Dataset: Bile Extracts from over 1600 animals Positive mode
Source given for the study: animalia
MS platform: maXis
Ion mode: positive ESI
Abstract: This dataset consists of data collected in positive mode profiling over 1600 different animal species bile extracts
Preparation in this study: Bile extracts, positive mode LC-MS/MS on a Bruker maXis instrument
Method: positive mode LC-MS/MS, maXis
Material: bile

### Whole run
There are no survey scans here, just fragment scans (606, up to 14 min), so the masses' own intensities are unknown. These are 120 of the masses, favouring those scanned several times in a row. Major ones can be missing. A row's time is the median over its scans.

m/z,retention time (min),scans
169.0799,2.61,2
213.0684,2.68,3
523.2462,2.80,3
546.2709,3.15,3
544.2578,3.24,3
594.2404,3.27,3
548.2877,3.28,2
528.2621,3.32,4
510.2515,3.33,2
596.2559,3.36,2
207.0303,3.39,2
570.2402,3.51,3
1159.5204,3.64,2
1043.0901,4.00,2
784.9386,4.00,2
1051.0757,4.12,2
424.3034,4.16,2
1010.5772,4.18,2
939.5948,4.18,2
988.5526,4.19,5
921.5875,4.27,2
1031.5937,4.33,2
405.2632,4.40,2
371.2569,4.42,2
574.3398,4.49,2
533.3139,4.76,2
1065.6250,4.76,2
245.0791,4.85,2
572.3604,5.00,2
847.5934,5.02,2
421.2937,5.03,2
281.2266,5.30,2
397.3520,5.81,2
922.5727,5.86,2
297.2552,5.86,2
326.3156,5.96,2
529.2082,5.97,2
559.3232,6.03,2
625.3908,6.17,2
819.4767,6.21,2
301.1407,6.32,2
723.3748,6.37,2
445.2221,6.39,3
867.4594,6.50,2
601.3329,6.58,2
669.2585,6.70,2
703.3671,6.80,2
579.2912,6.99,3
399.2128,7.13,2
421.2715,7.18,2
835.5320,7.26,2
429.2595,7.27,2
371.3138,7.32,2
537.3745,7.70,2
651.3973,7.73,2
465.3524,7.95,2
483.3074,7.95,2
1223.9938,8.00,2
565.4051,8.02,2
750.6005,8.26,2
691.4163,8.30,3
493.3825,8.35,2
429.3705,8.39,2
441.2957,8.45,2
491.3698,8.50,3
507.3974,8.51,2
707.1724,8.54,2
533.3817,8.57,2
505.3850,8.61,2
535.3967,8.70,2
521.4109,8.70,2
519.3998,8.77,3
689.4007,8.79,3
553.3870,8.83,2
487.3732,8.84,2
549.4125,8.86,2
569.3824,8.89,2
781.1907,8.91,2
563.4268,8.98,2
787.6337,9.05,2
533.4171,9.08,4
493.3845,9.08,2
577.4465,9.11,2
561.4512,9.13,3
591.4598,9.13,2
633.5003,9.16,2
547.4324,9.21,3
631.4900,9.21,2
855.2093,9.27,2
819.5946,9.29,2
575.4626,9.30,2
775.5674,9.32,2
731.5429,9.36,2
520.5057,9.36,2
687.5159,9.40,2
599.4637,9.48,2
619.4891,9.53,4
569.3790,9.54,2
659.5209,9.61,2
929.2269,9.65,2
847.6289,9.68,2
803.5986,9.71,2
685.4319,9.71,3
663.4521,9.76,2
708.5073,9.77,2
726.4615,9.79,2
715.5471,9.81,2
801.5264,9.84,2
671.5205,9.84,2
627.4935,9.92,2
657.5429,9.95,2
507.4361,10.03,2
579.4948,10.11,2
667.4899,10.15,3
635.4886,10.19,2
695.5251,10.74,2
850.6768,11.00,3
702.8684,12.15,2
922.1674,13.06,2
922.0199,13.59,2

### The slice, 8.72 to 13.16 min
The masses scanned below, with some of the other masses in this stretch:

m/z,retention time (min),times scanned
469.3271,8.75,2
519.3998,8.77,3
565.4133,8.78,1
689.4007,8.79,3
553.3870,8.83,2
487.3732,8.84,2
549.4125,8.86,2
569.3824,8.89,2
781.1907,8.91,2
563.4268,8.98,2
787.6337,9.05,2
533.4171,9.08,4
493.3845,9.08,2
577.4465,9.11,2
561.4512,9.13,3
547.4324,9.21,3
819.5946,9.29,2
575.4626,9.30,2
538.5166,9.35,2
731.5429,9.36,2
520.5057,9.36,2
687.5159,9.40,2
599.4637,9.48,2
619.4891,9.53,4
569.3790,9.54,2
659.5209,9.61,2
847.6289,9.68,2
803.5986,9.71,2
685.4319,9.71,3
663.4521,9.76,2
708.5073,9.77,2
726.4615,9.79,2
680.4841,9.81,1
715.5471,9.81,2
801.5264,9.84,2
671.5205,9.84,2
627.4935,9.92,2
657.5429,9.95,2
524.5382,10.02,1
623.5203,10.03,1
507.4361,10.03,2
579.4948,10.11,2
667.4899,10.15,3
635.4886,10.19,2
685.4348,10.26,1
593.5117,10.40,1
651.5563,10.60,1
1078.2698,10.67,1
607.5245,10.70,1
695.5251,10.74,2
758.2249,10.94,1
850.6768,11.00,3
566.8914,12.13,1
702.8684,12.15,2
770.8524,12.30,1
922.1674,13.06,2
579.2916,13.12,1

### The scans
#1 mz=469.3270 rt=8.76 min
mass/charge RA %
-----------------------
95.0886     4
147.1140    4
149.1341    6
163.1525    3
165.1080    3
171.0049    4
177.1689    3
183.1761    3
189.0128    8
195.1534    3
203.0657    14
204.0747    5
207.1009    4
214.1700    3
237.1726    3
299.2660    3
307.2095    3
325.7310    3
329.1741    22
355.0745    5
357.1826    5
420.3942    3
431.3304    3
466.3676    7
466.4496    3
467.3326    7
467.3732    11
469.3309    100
Ion formula probably C28H46NaO4+.

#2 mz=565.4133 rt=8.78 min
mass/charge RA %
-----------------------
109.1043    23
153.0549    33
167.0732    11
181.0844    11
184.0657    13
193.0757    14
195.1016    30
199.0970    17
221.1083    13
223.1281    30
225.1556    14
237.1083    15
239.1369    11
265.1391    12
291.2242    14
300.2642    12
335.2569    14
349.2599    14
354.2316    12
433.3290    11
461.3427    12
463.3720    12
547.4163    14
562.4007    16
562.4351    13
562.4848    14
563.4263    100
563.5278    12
By mass alone: 153.0549 C8H9O3+. No confident formula. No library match.

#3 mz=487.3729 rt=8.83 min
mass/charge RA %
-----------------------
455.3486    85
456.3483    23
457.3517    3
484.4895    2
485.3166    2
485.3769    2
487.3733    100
Precursor loses CH4O to 455.3486. Ranked ion formulas (unconfirmed): C26H51N2O6+, score 0.14. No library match.

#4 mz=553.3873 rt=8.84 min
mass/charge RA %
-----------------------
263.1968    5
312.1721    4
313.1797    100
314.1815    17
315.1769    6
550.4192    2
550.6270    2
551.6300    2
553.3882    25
C30H58NaO5S+; most likely C30H58O5S as [M+Na]+. No structure assigned. Confidence 0.71.
Possible structures for C30H58O5S [M+Na]+ (probability): Didodecyl 3,3'-sulphinylbispropionate, CCCCCCCCCCCCOC(=O)CC[S+]([O-])CCC(=O)OCCCCCCCCCCCC, p=0.37 | something else, p=0.63
Annotated peaks: 263.1968: C15H28NaO2+ | 313.1797: C15H30NaO3S+ | 553.3882: C30H58NaO5S+ (precursor)

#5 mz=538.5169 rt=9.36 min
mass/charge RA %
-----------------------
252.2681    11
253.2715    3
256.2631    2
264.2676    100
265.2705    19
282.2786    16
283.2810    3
Level 3: Cer 18:1;O2/16:0 | C34H67NO3 | [M+H]+.
Annotated peaks: 252.2681: C17H34N+ | 264.2676: C18H34N+ | 282.2786: C18H36NO+

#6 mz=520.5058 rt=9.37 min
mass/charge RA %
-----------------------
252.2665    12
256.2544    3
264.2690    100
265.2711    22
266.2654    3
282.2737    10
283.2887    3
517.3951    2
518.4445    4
Elutes with scan 5, and together they fit one molecule, C34H67NO3, as [M+H]+ there and [M+H-H2O]+ here. Lipid: Cer 18:1;O2/16:0 (C34H67NO3, [M+H-H2O]+). Double-bond positions are not determined.
Annotated peaks: 264.2690: C18H34N+

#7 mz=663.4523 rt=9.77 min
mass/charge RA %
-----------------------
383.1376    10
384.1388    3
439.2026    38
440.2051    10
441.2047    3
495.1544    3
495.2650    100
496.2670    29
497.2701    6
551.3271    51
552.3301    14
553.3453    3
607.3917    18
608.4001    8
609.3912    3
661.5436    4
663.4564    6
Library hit: Tris(2,4-di-tert-butylphenyl)phosphate; C42H63O4P; [M+H]+; CC(C)(C)c1ccc(OP(=O)(Oc2ccc(C(C)(C)C)cc2C(C)(C)C)Oc2ccc(C(C)(C)C)cc2C(C)(C)C)c(C(C)(C)C)c1.
Annotated peaks: 439.2026: C26H32O4P+ | 495.2650: C30H40O4P+ | 551.3271: C34H48O4P+ | 607.3917: C38H56O4P+ | 663.4564: C42H64O4P+ (precursor)

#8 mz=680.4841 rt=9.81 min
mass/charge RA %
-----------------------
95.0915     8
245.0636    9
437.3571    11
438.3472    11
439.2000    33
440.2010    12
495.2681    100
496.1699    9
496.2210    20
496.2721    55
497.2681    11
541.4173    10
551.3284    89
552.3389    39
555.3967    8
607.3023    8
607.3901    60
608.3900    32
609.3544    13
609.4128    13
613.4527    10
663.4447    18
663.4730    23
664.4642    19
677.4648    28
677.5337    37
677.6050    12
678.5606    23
Ion formula probably C42H67NO4P+. Confidence 0.85.
Annotated peaks: 495.2681: C30H40O4P+ | 496.2721: C30H41O4P+• | 497.2681: C29H40NO4P+• | 551.3284: C34H48O4P+ | 552.3389: C34H49O4P+• | 555.3967: C35H56O3P+ | 607.3901: C38H56O4P+ | 608.3900: C37H55NO4P+ | 664.4642: C42H65O4P+•

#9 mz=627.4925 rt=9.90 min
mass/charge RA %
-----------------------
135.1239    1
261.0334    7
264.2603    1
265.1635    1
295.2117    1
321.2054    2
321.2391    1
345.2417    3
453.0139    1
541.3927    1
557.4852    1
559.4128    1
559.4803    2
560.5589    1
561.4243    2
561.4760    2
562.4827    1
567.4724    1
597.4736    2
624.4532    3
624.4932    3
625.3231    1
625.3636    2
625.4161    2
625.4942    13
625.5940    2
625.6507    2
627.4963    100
Composition C38H68NaO5+; not identified further. A better scan would help confirm this.

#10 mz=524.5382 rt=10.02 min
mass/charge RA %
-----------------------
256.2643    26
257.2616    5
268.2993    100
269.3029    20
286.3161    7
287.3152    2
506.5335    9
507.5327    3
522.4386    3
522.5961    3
Ranked ion formulas (unconfirmed): C34H70NO2+, score 0.62. Top candidate: [M+H]+ of C34H69NO2. If C34H70NO2+: fragment formulas: 268.2993 C18H38N+, 256.2643 C16H34NO+. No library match.

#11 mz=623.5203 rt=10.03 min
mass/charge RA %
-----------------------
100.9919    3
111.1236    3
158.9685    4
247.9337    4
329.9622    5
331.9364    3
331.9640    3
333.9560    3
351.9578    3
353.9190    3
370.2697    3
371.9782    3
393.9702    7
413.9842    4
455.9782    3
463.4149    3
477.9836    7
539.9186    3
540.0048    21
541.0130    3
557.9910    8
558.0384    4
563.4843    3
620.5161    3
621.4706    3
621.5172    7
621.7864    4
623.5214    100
Ion formula probably C38H71O6+. A better scan would help confirm this.

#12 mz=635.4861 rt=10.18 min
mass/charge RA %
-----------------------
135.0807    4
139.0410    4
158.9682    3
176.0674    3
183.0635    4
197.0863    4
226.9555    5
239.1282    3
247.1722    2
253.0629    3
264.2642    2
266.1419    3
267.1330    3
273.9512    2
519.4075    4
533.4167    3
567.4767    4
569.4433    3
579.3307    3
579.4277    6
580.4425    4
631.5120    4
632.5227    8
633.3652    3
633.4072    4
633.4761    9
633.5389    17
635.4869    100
Precursor loses C4H8 to 579.4277. By mass alone: 135.0807 C9H11O+. No confident formula. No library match.

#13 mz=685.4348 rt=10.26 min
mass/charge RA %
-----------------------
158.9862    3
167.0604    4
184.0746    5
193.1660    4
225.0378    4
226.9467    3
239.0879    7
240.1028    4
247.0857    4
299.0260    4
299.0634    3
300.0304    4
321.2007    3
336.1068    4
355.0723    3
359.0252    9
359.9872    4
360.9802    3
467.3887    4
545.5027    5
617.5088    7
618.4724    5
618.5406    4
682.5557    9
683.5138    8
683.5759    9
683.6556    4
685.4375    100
Likely siloxane background ion. A better scan would help confirm this. Confidence 0.93.

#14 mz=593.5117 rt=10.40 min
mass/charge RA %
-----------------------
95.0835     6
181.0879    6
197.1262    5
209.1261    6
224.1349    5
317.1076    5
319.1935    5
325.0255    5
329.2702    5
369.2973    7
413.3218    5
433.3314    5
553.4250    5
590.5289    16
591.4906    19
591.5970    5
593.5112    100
Ion formula probably C37H69O5+. A better scan would help confirm this.

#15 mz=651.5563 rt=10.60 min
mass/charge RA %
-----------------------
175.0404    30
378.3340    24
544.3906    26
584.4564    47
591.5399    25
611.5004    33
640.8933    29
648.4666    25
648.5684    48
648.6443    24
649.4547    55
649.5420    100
Ion formula probably C40H75O6+. A better scan would help confirm this.

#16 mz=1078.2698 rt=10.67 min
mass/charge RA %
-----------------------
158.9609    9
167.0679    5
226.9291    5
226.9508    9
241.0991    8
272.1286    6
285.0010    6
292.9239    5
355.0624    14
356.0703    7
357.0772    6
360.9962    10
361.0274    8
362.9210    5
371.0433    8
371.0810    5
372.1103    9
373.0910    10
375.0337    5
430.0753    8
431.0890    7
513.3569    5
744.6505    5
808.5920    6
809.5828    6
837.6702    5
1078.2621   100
Likely siloxane background ion. A better scan would help confirm this. Confidence 0.93.

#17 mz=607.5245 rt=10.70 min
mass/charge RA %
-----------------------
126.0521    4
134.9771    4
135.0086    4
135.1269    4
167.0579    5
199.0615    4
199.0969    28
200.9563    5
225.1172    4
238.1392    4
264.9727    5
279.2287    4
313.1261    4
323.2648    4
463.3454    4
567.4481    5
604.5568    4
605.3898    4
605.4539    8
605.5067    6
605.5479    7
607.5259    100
Likely inorganic or metal-containing ion. A better scan would help confirm this. Confidence 0.68.

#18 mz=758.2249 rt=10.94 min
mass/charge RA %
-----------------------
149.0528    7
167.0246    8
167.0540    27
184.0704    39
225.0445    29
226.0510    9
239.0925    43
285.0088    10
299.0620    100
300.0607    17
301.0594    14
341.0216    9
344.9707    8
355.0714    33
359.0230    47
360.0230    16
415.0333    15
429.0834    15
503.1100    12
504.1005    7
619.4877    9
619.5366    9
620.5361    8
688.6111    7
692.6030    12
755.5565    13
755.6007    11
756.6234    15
Likely siloxane background ion. Confidence 0.95.

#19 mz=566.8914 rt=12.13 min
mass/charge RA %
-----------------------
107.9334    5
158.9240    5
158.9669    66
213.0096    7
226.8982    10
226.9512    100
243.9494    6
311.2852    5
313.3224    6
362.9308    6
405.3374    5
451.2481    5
Likely salt cluster ion. Confidence 0.86.

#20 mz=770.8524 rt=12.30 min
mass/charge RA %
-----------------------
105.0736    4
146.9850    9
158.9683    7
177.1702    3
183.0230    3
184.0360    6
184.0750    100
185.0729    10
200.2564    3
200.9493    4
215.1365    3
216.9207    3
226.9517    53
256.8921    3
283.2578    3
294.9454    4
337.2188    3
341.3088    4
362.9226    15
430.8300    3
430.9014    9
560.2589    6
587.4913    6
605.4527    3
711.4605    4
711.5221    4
Likely salt cluster ion. A better scan would help confirm this. Confidence 0.88.

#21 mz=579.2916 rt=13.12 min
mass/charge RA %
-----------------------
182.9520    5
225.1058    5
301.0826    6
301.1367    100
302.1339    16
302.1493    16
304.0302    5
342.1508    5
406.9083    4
Ion formula probably C32H44NaO8+. Much of the strong signal is not assigned to this ion.

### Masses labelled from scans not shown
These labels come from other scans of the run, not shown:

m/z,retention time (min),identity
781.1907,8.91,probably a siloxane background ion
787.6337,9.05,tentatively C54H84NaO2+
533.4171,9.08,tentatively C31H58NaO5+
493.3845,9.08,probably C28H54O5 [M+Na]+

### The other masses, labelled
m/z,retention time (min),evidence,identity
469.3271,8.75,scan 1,tentatively C28H46NaO4+
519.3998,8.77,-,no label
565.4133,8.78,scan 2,no label
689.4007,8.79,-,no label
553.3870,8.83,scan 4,probably C30H58O5S [M+Na]+
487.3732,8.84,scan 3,no label
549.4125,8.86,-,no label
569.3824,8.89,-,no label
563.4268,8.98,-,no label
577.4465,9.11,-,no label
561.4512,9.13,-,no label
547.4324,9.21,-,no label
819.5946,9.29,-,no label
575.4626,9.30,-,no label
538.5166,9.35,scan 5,"Cer 18:1;O2/16:0, C34H67NO3 [M+H]+"
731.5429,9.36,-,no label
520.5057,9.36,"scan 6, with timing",probably [M+H-H2O]+ of the molecule that gives 538.5166 (Cer 18:1;O2/16:0)
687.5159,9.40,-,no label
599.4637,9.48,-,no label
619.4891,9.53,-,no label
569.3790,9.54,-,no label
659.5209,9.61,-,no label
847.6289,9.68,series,"likely a PEG-type polymer or detergent, one of a series with steps of C2H4O"
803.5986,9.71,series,"likely a PEG-type polymer or detergent, one of a series with steps of C2H4O"
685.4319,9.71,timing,"probably [M+Na]+ of the molecule that gives 663.4521 (putatively Tris(2,4-di-tert-butylphenyl)phosphate), usually a lab contaminant"
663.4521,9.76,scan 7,"putatively Tris(2,4-di-tert-butylphenyl)phosphate, C42H63O4P [M+H]+, usually a lab contaminant"
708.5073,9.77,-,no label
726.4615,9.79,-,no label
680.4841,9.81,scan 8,tentatively C42H67NO4P+
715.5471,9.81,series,"likely a PEG-type polymer or detergent, one of a series with steps of C2H4O"
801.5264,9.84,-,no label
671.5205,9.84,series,"likely a PEG-type polymer or detergent, one of a series with steps of C2H4O"
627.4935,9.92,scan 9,"probably C38H68NaO5+, in a PEG-type series, so probably a contaminant"
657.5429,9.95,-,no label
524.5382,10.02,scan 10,no label
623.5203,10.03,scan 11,tentatively C38H71O6+
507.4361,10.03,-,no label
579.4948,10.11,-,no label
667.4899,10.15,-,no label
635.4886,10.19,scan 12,no label
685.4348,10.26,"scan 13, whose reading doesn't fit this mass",no label
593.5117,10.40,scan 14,tentatively C37H69O5+
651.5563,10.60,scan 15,tentatively C40H75O6+
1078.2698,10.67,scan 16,probably a siloxane background ion
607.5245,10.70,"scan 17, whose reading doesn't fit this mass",no label
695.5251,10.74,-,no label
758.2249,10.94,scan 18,probably a siloxane background ion
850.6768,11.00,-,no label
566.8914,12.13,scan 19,probably a salt cluster ion
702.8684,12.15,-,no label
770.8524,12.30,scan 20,probably a salt cluster ion
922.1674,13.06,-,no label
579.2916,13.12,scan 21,tentatively C32H44NaO8+ (the spectrum may be mixed)

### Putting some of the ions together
- At 9.35 min, 2 masses probably come from one molecule, Cer 18:1;O2/16:0 (C34H67NO3): 538.5166 [M+H]+ and 520.5057 [M+H-H2O]+.
- At 9.76 min, 2 masses probably come from one molecule, putatively Tris(2,4-di-tert-butylphenyl)phosphate (C42H63O4P), usually a lab contaminant: 663.4521 [M+H]+ and 685.4319 [M+Na]+.